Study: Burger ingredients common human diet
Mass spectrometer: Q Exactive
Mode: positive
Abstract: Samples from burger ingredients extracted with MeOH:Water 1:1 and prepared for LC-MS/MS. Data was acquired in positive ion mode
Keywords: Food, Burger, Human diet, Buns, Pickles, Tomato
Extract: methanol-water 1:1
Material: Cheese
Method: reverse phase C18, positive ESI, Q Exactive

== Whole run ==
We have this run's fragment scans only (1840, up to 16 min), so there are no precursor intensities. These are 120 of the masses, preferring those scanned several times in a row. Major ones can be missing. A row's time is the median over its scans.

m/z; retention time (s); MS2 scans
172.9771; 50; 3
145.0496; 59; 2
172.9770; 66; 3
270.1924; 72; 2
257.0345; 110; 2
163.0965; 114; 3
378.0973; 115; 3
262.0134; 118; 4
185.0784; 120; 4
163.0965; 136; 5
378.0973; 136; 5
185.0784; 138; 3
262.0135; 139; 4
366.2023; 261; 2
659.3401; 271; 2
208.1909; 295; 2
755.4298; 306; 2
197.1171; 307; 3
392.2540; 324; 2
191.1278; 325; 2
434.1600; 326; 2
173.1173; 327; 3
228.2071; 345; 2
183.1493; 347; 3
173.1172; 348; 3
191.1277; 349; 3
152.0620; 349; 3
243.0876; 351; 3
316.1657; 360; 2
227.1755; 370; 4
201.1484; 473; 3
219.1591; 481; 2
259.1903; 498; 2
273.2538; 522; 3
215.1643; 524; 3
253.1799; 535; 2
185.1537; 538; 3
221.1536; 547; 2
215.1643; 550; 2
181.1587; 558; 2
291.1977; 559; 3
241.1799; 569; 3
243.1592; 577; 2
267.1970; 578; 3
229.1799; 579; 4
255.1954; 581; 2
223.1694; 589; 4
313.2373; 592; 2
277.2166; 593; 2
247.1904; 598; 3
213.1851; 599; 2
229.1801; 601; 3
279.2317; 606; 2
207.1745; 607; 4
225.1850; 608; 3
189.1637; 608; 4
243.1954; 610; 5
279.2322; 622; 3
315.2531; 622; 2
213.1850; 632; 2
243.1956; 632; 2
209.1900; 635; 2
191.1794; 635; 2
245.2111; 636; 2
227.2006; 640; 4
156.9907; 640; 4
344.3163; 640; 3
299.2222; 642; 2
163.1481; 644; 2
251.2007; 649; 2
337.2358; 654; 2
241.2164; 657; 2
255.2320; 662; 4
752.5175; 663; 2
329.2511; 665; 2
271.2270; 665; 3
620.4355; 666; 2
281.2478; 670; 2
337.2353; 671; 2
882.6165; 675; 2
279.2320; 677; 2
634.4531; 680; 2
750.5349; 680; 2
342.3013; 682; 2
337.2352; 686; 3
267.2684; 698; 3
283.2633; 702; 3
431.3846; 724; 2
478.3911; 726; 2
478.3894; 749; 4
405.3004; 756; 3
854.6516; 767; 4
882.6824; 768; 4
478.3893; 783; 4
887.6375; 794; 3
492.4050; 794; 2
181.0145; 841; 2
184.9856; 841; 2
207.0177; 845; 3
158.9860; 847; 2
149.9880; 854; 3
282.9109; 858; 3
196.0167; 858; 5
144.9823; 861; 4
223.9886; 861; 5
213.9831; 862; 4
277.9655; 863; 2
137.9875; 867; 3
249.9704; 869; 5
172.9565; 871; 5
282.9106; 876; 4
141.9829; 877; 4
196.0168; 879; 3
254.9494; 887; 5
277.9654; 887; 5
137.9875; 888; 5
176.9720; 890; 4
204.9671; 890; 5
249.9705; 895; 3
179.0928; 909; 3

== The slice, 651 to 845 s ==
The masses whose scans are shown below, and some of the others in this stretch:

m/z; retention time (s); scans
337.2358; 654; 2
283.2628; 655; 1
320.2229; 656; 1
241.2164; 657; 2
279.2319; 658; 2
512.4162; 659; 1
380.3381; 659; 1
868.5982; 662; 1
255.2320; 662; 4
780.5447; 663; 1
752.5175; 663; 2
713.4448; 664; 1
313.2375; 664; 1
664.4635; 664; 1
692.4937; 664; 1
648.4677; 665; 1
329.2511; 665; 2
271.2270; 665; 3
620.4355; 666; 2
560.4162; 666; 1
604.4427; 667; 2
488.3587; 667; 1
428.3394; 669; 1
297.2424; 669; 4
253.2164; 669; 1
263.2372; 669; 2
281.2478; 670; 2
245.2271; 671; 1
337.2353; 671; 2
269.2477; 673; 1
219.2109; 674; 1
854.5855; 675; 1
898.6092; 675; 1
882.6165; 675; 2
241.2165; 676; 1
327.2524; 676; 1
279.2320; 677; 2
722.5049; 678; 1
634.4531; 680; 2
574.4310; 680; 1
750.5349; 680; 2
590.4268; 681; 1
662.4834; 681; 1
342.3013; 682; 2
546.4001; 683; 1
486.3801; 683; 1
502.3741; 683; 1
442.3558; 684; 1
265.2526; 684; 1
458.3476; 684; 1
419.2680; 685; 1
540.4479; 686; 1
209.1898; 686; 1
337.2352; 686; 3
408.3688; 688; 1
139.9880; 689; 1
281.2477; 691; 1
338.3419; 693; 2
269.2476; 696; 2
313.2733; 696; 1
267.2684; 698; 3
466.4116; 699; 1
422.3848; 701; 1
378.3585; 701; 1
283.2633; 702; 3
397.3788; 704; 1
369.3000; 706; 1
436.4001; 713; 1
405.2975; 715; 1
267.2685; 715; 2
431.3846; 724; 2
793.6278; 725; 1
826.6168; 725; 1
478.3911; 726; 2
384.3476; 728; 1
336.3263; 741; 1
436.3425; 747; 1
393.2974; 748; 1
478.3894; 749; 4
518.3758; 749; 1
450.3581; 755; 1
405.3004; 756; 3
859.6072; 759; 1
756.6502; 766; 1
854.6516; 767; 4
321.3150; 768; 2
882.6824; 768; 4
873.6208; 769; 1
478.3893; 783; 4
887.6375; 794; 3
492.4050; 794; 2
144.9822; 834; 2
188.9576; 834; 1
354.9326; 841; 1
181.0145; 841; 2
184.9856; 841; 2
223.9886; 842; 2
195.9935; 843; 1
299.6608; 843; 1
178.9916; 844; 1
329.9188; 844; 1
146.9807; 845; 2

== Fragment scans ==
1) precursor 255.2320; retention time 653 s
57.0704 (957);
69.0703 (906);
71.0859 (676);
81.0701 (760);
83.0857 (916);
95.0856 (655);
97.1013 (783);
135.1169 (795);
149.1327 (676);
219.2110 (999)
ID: Assigned ions: 219.2110 C16H27+, 135.1169 C10H15+, 97.1013 C7H13+, 83.0857 C6H11+, 69.0703 C5H9+, 57.0704 C4H9+. The ion is C16H31O2+. Likely class: Fatty Acyls.

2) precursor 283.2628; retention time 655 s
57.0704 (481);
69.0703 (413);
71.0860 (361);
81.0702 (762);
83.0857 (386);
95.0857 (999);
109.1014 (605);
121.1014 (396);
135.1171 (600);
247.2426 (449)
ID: Assigned product ions: 135.1171 C10H15+, 109.1014 C8H13+, 95.0857 C7H11+, 81.0702 C6H9+. The ion is C18H35O2+. Possibly formed in the source.

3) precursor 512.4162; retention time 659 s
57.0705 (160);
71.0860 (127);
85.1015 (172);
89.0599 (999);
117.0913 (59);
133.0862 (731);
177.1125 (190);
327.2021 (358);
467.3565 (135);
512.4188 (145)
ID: Assigned ions: 133.0862 C6H13O3+, 89.0599 C4H9O2+. Ion C26H58NO8+, likely [M+NH4]+ of C26H54O8; structure open. Likely class: Organooxygen compounds.

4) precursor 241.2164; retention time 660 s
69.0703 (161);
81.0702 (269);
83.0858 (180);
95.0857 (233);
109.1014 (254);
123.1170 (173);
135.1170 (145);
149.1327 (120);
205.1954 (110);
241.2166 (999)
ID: Fragment formulas: 123.1170 C9H15+, 109.1014 C8H13+, 95.0857 C7H11+, 83.0858 C6H11+, 81.0702 C6H9+, 69.0703 C5H9+. The ion is C15H29O2+.

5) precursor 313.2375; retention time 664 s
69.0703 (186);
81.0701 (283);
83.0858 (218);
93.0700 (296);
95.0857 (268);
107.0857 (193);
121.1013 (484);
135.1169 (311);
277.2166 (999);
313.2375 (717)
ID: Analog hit: FA 18:2;O3 | [M+H-H2O]+ | delta +2.0157 | +H2. Ion formula C18H33O4+. Likely change: two more hydrogens (a reduced form). The link is tentative.

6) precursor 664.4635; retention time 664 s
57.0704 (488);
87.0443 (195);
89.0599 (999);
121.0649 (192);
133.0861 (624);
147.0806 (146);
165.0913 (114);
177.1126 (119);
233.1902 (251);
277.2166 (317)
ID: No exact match. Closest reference: Nonoxynol-9, CCCCCCCCCc1ccc(OCCOCCOCCOCCOCCOCCOCCOCCOCCO)cc1 ([M+NH4]+ 634.4525), shifted by +30.0106 (+CH2O). Formula C34H62O11, [M+NH4]+. The scaffold is a hypothesis.

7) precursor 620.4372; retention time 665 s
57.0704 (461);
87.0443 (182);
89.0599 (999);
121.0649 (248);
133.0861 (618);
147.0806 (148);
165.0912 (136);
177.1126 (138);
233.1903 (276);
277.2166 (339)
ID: Peaks explained: 277.2166 C18H29O2+, 233.1903 C16H25O+, 133.0861 C6H13O3+, 121.0649 C8H9O+, 89.0599 C4H9O2+, 57.0704 C4H9+. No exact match. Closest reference: Nonoxynol-9, CCCCCCCCCc1ccc(OCCOCCOCCOCCOCCOCCOCCOCCOCCO)cc1 ([M+NH4]+ 634.4525), shifted by -14.0157 (-CH2). So [M+NH4]+ of C32H58O10. Likely change: one CH2 fewer (demethylated form or lower homolog). The link is tentative.

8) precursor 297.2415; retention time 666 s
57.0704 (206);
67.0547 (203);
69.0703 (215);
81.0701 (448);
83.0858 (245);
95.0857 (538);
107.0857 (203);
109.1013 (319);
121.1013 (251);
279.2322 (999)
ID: Fragment formulas: 279.2322 C18H31O2+, 95.0857 C7H11+, 81.0701 C6H9+. The ion is C18H33O3+.

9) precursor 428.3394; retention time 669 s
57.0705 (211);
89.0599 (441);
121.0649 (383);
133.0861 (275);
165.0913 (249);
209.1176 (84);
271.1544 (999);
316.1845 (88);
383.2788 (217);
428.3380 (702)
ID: By mass alone: 165.0913 C10H13O2+, 133.0861 C6H13O3+, 121.0649 C8H9O+, 89.0599 C4H9O2+, 57.0705 C4H9+. Formula: undetermined. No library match.

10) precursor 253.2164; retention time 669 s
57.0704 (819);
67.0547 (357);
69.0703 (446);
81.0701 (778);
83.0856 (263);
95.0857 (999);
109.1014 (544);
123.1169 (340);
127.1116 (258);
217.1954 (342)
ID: The ion is C16H29O2+. Likely class: Fatty Acyls.

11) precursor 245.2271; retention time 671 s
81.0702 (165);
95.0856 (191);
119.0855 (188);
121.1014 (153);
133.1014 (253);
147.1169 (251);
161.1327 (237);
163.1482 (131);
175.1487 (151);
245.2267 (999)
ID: Assigned ions: 147.1169 C11H15+, 133.1014 C10H13+. The ion is C18H29+.

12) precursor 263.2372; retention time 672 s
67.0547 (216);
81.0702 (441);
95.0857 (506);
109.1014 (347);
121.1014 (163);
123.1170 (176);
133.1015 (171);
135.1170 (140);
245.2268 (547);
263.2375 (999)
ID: The ion is C18H31O+. Likely class: Fatty Acyls.

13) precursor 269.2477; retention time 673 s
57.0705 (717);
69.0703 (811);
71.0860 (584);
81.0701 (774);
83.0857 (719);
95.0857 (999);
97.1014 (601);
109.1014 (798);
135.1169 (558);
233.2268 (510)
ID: Peaks explained: 109.1014 C8H13+, 95.0857 C7H11+, 81.0701 C6H9+, 69.0703 C5H9+. The ion is C17H33O2+.

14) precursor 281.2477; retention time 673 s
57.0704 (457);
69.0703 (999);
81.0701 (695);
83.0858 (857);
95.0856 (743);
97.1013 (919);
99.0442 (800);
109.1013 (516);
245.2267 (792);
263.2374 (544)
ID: Fragments: 245.2267 C18H29+, 99.0442 C5H7O2+, 97.1013 C7H13+, 95.0856 C7H11+, 83.0858 C6H11+, 69.0703 C5H9+. The ion is C18H33O2+. Likely class: Fatty Acyls.

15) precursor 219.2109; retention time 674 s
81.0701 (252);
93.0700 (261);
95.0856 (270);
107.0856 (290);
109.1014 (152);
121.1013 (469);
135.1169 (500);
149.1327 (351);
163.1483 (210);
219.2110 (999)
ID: Fragments: 135.1169 C10H15+, 121.1013 C9H13+. The ion is C16H27+.

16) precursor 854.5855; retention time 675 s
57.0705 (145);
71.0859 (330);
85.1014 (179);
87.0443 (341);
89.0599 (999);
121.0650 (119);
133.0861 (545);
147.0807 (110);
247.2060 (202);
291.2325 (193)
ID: Assigned product ions: 133.0861 C6H13O3+, 89.0599 C4H9O2+. [M+NH4]+ of C43H80O15; a weak lead is CCCCCCCCCc1ccc(OCCOCCOCCOCCOCCOCCOCCOCCOCCOCCOCCOCCOCCOCCO)cc1 or something close to it. Likely class: Phenol ethers.
Candidates for C43H80O15 [M+NH4]+, with the chance of each: CCCCCCCCCc1ccc(OCCOCCOCCOCCOCCOCCOCCOCCOCCOCCOCCOCCOCCOCCO)cc1: 33%; CCC(C)CCC(CC)c1ccc(OCCOCCOCCOCCOCCOCCOCCOCCOCCOCCOCCOCCOCCOCCO)cc1: 6%; CCCCCCC(C)(C)c1ccc(OCCOCCOCCOCCOCCOCCOCCOCCOCCOCCOCCOCCOCCOCCO)cc1: 4%; none of these: 57%

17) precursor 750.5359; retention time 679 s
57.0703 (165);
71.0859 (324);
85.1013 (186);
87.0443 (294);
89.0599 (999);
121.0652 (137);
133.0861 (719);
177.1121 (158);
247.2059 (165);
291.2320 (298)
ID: Fragments: 291.2320 C19H31O2+, 133.0861 C6H13O3+, 89.0599 C4H9O2+, 87.0443 C4H7O2+, 85.1013 C6H13+, 71.0859 C5H11+. Best ion formula, uncertain: C39H76NO12+.
Candidates for C39H72O12 [M+NH4]+, with the chance of each: CCCCCCCCCc1ccc(OCCOCCOCCOCCOCCOCCOCCOCCOCCOCCOCCOCC)cc1: 13%; none of these: 87%

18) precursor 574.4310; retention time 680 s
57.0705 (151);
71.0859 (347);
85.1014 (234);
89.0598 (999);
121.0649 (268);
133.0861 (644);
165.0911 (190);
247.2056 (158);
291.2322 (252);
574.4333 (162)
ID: [M+NH4]+ of C31H56O8; a weak lead is CCCCCCCCCc1ccc(OCCOCCOCCOCCOCCOCCOCCOCC)cc1 or something close to it.

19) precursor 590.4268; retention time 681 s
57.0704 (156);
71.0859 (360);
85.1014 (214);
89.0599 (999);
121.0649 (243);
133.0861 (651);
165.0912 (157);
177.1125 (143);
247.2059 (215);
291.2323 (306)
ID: Fragment formulas: 291.2323 C19H31O2+, 247.2059 C17H27O+, 165.0912 C10H13O2+, 121.0649 C8H9O+, 85.1014 C6H13+, 71.0859 C5H11+. [M+NH4]+ of C31H56O9; a weak lead is CCCCCCCCCc1ccc(OCCOCCOCCOCCOCCOCCOCCOCCO)cc1 or something close to it. Likely class: Phenol ethers.
Candidates for C31H56O9 [M+NH4]+, with the chance of each: CCCCCCCCCc1ccc(OCCOCCOCCOCCOCCOCCOCCOCCO)cc1: 30%; CCCCCCC(C)(C)c1ccc(OCCOCCOCCOCCOCCOCCOCCOCCO)cc1: 20%; none of these: 50%

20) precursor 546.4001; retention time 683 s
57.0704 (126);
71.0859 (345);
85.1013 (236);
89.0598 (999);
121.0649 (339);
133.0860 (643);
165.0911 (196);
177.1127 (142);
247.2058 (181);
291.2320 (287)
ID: [M+NH4]+ of C29H52O8; a weak lead is CCCCCCCCCc1ccc(OCCOCCOCCOCCOCCOCCOCCO)cc1 or something close to it. Likely class: Benzene and substituted derivatives.
Candidates for C29H52O8 [M+NH4]+, with the chance of each: CCCCCCCCCc1ccc(OCCOCCOCCOCCOCCOCCOCCO)cc1: 22%; CCCCCCC(C)(C)c1ccc(OCCOCCOCCOCCOCCOCCOCCO)cc1: 18%; none of these: 60%

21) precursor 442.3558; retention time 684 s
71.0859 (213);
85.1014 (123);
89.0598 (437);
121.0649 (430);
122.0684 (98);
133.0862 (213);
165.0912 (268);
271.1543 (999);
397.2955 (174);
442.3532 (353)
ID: By mass alone: 133.0862 C6H13O3+, 121.0649 C8H9O+, 89.0598 C4H9O2+, 85.1014 C6H13+, 71.0859 C5H11+. Formula: undetermined. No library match.

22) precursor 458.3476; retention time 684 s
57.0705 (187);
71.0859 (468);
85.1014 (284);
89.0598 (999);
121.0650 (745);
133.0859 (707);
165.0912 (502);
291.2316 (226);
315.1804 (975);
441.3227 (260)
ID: Mass differences fit NH3 to 441.3227. Ion C25H48NO6+, likely [M+NH4]+ of C25H44O6; structure open. Likely class: Benzene and substituted derivatives.
Candidates for C25H44O6 [M+NH4]+, with the chance of each: CCCCCCC(C)(C)c1ccc(OCCOCCOCCOCCOCCO)cc1: 28%; CCCCCCCCCc1ccc(OCCOCCOCCOCCOCCO)cc1: 14%; none of these: 58%

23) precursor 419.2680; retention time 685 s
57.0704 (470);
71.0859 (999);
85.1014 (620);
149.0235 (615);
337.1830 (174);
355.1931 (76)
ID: By mass alone: 85.1014 C6H13+, 71.0859 C5H11+, 57.0704 C4H9+. Ranked ion formulas (unconfirmed): C19H39N4O4S+ 0.18. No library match.

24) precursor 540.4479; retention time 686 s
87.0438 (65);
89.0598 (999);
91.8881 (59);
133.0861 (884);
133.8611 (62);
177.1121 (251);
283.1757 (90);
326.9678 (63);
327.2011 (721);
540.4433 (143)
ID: Fragment formulas: 327.2011 C14H31O8+, 283.1757 C12H27O7+, 87.0438 C4H7O2+. [M+NH4]+ of C28H58O8; a weak lead is CCCCCCCCCCCCCCOCCOCCOCCOCCOCCOCCOCCO or something close to it. Likely class: Organooxygen compounds.

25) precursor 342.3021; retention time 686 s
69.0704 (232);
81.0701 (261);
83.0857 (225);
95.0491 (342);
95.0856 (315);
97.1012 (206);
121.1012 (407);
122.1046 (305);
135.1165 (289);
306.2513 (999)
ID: By mass alone: 135.1165 C10H15+, 121.1012 C9H13+, 95.0856 C7H11+, 95.0491 C6H7O+, 81.0701 C6H9+. Formula: undetermined. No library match.

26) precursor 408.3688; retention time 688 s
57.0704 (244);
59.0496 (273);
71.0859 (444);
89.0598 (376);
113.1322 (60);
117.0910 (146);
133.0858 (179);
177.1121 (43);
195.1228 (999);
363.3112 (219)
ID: Mass differences fit C2H7N to 363.3112. Assigned product ions: 195.1228 C8H19O5+, 71.0859 C5H11+. [M+NH4]+ of C22H46O5; a weak lead is 2-[2-[2-(2-tetradecoxyethoxy)ethoxy]ethoxy]ethanol, CCCCCCCCCCCCCCOCCOCCOCCOCCO or something close to it. Likely class: Organooxygen compounds.
Candidates for C22H46O5 [M+NH4]+, with the chance of each: 2-[2-[2-(2-tetradecoxyethoxy)ethoxy]ethoxy]ethanol, CCCCCCCCCCCCCCOCCOCCOCCOCCO: 37%; none of these: 63%

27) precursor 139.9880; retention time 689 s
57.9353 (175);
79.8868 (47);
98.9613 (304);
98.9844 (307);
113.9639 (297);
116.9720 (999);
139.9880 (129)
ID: Likely inorganic or metal-containing ion.

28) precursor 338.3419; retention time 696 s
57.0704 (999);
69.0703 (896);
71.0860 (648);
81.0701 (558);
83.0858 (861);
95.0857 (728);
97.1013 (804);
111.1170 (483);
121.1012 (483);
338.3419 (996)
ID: Peaks explained: 97.1013 C7H13+, 95.0857 C7H11+, 83.0858 C6H11+, 71.0860 C5H11+, 69.0703 C5H9+, 57.0704 C4H9+. Ion C22H44NO+, likely [M+H]+ of C22H43NO; structure open. Likely class: Fatty Acyls.

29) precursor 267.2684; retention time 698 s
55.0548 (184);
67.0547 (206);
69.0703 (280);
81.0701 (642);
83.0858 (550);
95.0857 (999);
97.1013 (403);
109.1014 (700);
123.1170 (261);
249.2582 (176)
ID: Mass differences fit H2O to 249.2582. A weak lead: FOH 18:2, C18H34O, [M+H]+.

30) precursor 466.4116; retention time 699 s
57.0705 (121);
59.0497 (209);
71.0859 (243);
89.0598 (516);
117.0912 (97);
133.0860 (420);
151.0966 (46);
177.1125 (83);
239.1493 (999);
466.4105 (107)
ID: Ion C25H56NO6+, likely [M+NH4]+ of C25H52O6; structure open.
Candidates for C25H52O6 [M+NH4]+, with the chance of each: CCCCCCCCCCCCCCCOCCOCCOCCOCCOCCO: 29%; CCCCCCCCCCCCCC(C)OCCOCCOCCOCCOCCO (in silico): 6%; none of these: 65%

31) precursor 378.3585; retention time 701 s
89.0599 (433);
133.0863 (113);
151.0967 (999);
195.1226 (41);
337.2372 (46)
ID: Best ion formula, uncertain: C21H48NO4+.
Candidates for C21H44O4 [M+NH4]+, with the chance of each: 2-[2-(2-pentadecoxyethoxy)ethoxy]ethanol, CCCCCCCCCCCCCCCOCCOCCOCCO: 47%; none of these: 53%

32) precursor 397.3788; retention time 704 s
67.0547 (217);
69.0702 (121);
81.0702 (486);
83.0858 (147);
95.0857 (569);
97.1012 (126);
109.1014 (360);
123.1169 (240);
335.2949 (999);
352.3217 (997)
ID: Mass differences fit C2H7N to 352.3217. By mass alone: 123.1169 C9H15+, 109.1014 C8H13+, 95.0857 C7H11+, 81.0702 C6H9+, 67.0547 C5H7+. Ranked ion formulas (unconfirmed): C24H49N2O2+ 0.44. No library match.

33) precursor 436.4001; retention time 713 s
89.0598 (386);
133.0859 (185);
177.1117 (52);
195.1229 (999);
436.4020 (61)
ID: [M+NH4]+ of C24H50O5; a weak lead is 2-[2-[2-(2-hexadecoxyethoxy)ethoxy]ethoxy]ethanol, CCCCCCCCCCCCCCCCOCCOCCOCCOCCO or something close to it. Likely class: Organooxygen compounds.

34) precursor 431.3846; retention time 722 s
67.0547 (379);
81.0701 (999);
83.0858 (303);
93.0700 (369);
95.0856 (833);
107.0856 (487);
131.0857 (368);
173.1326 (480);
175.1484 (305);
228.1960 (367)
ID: By mass alone: 173.1326 C13H17+, 107.0856 C8H11+, 95.0856 C7H11+, 81.0701 C6H9+, 67.0547 C5H7+. Ranked ion formulas (unconfirmed): C24H51N2O4+ 0.73. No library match.

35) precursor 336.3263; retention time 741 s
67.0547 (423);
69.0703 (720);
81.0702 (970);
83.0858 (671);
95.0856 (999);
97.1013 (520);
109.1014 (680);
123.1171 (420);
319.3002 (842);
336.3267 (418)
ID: Mass differences fit NH3 to 319.3002. A weak lead: FA 22:2 amide, C22H41NO, [M+H]+.

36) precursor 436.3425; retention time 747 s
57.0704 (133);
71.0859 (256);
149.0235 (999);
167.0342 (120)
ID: Ion C26H46NO4+, likely [M+NH4]+ of C26H42O4; structure open. Likely class: Benzene and substituted derivatives.
Candidates for C26H42O4 [M+NH4]+, with the chance of each: Dinonyl phthalate, CCCCCCCCCOC(=O)c1ccccc1C(=O)OCCCCCCCCC: 11%; Octyl decyl phthalate, CCCCCCCCCCOC(=O)c1ccccc1C(=O)OCCCCCCCC: 5%; 1-O-heptyl 2-O-undecyl benzene-1,2-dicarboxylate, CCCCCCCCCCCOC(=O)c1ccccc1C(=O)OCCCCCCC: 4%; bis(2-ethylheptyl) benzene-1,2-dicarboxylate, CCCCCC(CC)COC(=O)c1ccccc1C(=O)OCC(CC)CCCCC: 3%; none of these: 77%

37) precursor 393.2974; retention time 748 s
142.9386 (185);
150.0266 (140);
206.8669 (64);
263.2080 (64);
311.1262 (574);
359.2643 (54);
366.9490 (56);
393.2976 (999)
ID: The ion is C22H42NaO4+. Another ion of the same compound would help confirm this.

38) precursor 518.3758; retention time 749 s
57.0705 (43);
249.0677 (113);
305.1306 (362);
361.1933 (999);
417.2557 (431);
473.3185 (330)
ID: Mass differences fit C2H7N to 473.3185. Ranked ion formulas (unconfirmed): C31H53NO3P+ 0.33. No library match.

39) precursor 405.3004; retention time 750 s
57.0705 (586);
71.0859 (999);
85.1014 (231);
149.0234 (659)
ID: Peaks explained: 149.0234 C8H5O3+, 85.1014 C6H13+, 71.0859 C5H11+, 57.0705 C4H9+. Ion C25H41O4+, likely [M+H]+ of C25H40O4; structure open. Likely class: Benzene and substituted derivatives.
Candidates for C25H40O4 [M+H]+, with the chance of each: 1-O-heptyl 2-O-(8-methylnonyl) benzene-1,2-dicarboxylate, CCCCCCCOC(=O)c1ccccc1C(=O)OCCCCCCCC(C)C: 20%; CC(C)CCCCCCCOC(=O)c1ccccc1C(=O)OCCCCC(C)C (in silico): 10%; CC(C)CCCCCCOC(=O)c1ccccc1C(=O)OCCCCCC(C)C: 5%; CCCCCCCCCCOC(=O)c1ccccc1C(=O)OC(C(C)C)C(C)C: 4%; none of these: 61%

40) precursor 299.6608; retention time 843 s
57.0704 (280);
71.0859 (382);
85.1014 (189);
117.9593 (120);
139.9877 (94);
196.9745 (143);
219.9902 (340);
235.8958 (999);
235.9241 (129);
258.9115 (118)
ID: Likely inorganic or metal-containing ion.

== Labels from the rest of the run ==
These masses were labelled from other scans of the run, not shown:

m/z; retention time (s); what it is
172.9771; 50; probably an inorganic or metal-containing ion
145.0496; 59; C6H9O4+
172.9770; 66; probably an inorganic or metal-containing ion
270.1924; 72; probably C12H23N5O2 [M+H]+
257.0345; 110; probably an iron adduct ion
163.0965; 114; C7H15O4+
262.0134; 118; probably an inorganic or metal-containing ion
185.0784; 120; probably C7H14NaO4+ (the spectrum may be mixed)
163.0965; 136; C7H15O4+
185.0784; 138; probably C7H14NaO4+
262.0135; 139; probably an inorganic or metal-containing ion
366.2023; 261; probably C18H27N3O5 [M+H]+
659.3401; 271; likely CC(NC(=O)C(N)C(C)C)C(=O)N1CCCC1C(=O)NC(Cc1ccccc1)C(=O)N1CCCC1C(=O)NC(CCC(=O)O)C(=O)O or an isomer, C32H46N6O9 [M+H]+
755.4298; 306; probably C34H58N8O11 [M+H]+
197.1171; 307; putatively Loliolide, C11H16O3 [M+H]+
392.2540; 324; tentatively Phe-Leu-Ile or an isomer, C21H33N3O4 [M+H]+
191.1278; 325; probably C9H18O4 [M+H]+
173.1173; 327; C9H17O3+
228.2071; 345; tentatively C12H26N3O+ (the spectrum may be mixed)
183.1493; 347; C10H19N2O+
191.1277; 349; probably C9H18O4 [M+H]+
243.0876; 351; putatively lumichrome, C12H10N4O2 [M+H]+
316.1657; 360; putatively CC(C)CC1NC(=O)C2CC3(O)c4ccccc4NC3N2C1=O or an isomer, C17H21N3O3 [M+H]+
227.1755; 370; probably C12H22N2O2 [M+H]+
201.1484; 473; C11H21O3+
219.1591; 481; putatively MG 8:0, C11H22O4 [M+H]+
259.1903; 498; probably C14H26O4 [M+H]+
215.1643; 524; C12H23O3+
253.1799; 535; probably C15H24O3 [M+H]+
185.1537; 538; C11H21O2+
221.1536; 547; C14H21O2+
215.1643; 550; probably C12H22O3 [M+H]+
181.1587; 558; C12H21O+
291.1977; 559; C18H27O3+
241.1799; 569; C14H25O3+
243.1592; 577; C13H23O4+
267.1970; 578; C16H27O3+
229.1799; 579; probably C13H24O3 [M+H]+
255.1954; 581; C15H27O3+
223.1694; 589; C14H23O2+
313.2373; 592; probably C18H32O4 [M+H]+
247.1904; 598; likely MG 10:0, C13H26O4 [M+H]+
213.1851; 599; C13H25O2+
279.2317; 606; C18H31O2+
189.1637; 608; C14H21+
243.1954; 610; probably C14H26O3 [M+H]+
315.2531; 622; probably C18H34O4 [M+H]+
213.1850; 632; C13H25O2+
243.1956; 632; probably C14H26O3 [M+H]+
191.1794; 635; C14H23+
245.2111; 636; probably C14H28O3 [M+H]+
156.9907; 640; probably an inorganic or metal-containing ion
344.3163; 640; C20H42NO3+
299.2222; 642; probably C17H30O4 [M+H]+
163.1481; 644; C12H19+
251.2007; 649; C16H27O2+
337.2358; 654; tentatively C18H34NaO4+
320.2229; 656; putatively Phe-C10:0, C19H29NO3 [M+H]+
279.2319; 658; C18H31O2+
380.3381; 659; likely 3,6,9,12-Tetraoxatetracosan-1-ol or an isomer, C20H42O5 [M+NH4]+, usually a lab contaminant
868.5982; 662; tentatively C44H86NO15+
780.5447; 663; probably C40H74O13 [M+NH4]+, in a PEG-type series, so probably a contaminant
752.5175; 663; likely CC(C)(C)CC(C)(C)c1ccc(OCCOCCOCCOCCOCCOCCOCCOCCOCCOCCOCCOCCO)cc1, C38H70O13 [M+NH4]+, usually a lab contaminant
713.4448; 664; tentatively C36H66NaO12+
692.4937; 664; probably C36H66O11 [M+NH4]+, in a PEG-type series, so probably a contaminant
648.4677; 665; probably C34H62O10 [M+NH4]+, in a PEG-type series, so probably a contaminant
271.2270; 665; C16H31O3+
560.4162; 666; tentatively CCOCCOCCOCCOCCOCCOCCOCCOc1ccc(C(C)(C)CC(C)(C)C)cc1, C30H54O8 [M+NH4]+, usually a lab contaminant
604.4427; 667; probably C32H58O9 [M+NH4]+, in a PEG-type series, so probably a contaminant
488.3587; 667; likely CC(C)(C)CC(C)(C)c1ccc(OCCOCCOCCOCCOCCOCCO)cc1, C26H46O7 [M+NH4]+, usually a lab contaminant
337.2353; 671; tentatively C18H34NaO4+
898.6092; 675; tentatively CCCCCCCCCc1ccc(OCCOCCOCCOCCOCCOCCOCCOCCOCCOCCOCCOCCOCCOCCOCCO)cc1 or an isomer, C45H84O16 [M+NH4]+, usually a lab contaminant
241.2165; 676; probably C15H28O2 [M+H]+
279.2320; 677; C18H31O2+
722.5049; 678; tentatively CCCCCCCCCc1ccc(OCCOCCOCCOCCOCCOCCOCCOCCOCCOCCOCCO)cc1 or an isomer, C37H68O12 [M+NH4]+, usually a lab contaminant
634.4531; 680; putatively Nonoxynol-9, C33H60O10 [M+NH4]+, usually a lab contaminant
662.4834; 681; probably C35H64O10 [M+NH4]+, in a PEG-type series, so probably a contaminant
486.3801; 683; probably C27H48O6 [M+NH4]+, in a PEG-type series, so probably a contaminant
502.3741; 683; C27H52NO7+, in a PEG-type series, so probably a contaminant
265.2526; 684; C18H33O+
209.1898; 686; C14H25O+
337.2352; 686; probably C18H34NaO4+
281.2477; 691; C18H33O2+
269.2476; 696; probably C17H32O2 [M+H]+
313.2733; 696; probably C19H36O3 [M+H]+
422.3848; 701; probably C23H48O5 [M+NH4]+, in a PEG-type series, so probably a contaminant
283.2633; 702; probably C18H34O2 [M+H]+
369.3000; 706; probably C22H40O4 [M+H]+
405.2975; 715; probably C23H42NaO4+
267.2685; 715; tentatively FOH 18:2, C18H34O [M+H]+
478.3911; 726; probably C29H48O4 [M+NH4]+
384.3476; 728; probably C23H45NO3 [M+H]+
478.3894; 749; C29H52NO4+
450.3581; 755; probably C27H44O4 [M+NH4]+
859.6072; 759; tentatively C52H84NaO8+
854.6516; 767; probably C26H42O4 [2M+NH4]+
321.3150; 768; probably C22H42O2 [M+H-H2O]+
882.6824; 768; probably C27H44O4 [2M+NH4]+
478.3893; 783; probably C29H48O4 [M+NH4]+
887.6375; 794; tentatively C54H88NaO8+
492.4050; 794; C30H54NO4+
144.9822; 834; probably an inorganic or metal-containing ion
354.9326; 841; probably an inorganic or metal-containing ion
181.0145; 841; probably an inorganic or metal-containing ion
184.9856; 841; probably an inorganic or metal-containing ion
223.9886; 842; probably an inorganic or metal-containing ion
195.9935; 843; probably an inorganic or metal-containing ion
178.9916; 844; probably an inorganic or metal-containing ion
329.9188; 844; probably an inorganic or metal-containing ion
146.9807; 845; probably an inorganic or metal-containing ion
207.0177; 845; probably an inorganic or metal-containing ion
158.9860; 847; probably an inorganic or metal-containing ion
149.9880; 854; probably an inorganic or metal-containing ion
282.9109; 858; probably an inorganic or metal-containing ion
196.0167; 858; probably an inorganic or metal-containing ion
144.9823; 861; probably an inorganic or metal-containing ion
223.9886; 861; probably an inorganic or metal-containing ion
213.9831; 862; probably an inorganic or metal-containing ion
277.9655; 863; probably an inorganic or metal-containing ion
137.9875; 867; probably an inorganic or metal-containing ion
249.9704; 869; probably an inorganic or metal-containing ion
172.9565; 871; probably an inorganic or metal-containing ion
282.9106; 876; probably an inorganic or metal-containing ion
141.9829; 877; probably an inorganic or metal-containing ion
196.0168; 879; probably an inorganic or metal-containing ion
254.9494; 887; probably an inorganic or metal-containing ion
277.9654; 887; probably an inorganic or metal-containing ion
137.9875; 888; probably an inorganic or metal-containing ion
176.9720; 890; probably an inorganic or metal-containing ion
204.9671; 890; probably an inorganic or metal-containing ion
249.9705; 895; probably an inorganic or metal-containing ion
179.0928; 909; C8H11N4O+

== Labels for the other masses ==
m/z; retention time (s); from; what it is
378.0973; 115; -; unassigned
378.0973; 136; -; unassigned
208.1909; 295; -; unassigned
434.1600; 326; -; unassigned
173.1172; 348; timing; probably [M+H-H2O]+ of the molecule that gives 191.1277 (C9H18O4)
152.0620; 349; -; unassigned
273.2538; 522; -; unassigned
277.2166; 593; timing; probably [M+H-2H2O]+ of the molecule that gives 313.2373 (C18H32O4)
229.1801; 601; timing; probably [M+H-H2O]+ of the molecule that gives 247.1904 (likely MG 10:0)
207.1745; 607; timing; probably [M+H-2H2O]+ of the molecule that gives 243.1954 (C14H26O3)
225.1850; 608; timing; probably [M+H-H2O]+ of the molecule that gives 243.1954 (C14H26O3)
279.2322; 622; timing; probably [M+H-2H2O]+ of the molecule that gives 315.2531 (C18H34O4)
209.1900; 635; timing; probably [M+H-2H2O]+ of the molecule that gives 245.2111 (C14H28O3)
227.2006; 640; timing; probably [M+H-H2O]+ of the molecule that gives 245.2111 (C14H28O3)
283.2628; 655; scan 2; C18H35O2+
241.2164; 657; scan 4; C15H29O2+
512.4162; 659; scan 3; probably C26H54O8 [M+NH4]+, in a PEG-type series, so probably a contaminant
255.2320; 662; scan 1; C16H31O2+
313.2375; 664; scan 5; C18H33O4+
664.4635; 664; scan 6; probably C34H62O11 [M+NH4]+, in a PEG-type series, so probably a contaminant
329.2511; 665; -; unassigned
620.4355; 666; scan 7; probably C32H58O10 [M+NH4]+, in a PEG-type series, so probably a contaminant
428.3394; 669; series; probably a PEG-type polymer or detergent, in a series with steps of C2H4O
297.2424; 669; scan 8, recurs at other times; C18H33O3+ (perhaps background, or a peak's tail)
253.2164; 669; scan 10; C16H29O2+
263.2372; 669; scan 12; C18H31O+
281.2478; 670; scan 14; C18H33O2+
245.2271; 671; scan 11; C18H29+
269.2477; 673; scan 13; C17H33O2+
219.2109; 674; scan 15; C16H27+
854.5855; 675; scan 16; tentatively CCCCCCCCCc1ccc(OCCOCCOCCOCCOCCOCCOCCOCCOCCOCCOCCOCCOCCOCCO)cc1 or an isomer, C43H80O15 [M+NH4]+, usually a lab contaminant
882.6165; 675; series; probably a PEG-type polymer or detergent, in a series with steps of C2H4O
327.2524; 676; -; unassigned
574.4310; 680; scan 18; tentatively CCCCCCCCCc1ccc(OCCOCCOCCOCCOCCOCCOCCOCC)cc1 or an isomer, C31H56O8 [M+NH4]+, usually a lab contaminant
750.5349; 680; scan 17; tentatively C39H76NO12+, in a PEG-type series, so probably a contaminant
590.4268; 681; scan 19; tentatively CCCCCCCCCc1ccc(OCCOCCOCCOCCOCCOCCOCCOCCO)cc1 or an isomer, C31H56O9 [M+NH4]+, usually a lab contaminant
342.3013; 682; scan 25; unassigned
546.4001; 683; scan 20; tentatively CCCCCCCCCc1ccc(OCCOCCOCCOCCOCCOCCOCCO)cc1 or an isomer, C29H52O8 [M+NH4]+, usually a lab contaminant
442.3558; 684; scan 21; unassigned
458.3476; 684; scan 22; probably C25H44O6 [M+NH4]+, in a PEG-type series, so probably a contaminant
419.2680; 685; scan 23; unassigned
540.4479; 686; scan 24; tentatively CCCCCCCCCCCCCCOCCOCCOCCOCCOCCOCCOCCO or an isomer, C28H58O8 [M+NH4]+, usually a lab contaminant
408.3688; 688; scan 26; tentatively 2-[2-[2-(2-tetradecoxyethoxy)ethoxy]ethoxy]ethanol or an isomer, C22H46O5 [M+NH4]+, usually a lab contaminant
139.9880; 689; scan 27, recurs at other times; probably an inorganic or metal-containing ion (perhaps background, or a peak's tail)
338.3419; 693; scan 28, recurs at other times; probably C22H43NO [M+H]+ (perhaps background, or a peak's tail)
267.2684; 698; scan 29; tentatively FOH 18:2, C18H34O [M+H]+
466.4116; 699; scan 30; probably C25H52O6 [M+NH4]+, in a PEG-type series, so probably a contaminant
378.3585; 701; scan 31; tentatively C21H48NO4+, in a PEG-type series, so probably a contaminant
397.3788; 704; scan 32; unassigned
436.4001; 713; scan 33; tentatively 2-[2-[2-(2-hexadecoxyethoxy)ethoxy]ethoxy]ethanol or an isomer, C24H50O5 [M+NH4]+, usually a lab contaminant
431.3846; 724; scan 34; unassigned
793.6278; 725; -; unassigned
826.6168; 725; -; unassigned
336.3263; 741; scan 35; tentatively FA 22:2 amide, C22H41NO [M+H]+, usually a lab contaminant
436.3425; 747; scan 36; probably C26H42O4 [M+NH4]+
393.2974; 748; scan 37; probably C22H42NaO4+
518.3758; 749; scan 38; unassigned
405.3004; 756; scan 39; probably C25H40O4 [M+H]+
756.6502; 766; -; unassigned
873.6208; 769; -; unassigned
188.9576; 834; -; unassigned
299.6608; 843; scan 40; probably an inorganic or metal-containing ion

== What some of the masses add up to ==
- At 349 s, 2 masses probably come from one molecule, C9H18O4: 191.1277 [M+H]+ and 173.1172 [M+H-H2O]+.
- At 592 s, 2 masses probably come from one molecule, C18H32O4: 313.2373 [M+H]+ and 277.2166 [M+H-2H2O]+.
- At 598 s, 2 masses probably come from one molecule, likely MG 10:0 (C13H26O4): 247.1904 [M+H]+ and 229.1801 [M+H-H2O]+.
- At 610 s, 3 masses probably come from one molecule, C14H26O3: 243.1954 [M+H]+, 225.1850 [M+H-H2O]+ and 207.1745 [M+H-2H2O]+.
- At 622 s, 2 masses probably come from one molecule, C18H34O4: 315.2531 [M+H]+ and 279.2322 [M+H-2H2O]+.
- At 636 s, 3 masses probably come from one molecule, C14H28O3: 245.2111 [M+H]+, 227.2006 [M+H-H2O]+ and 209.1900 [M+H-2H2O]+.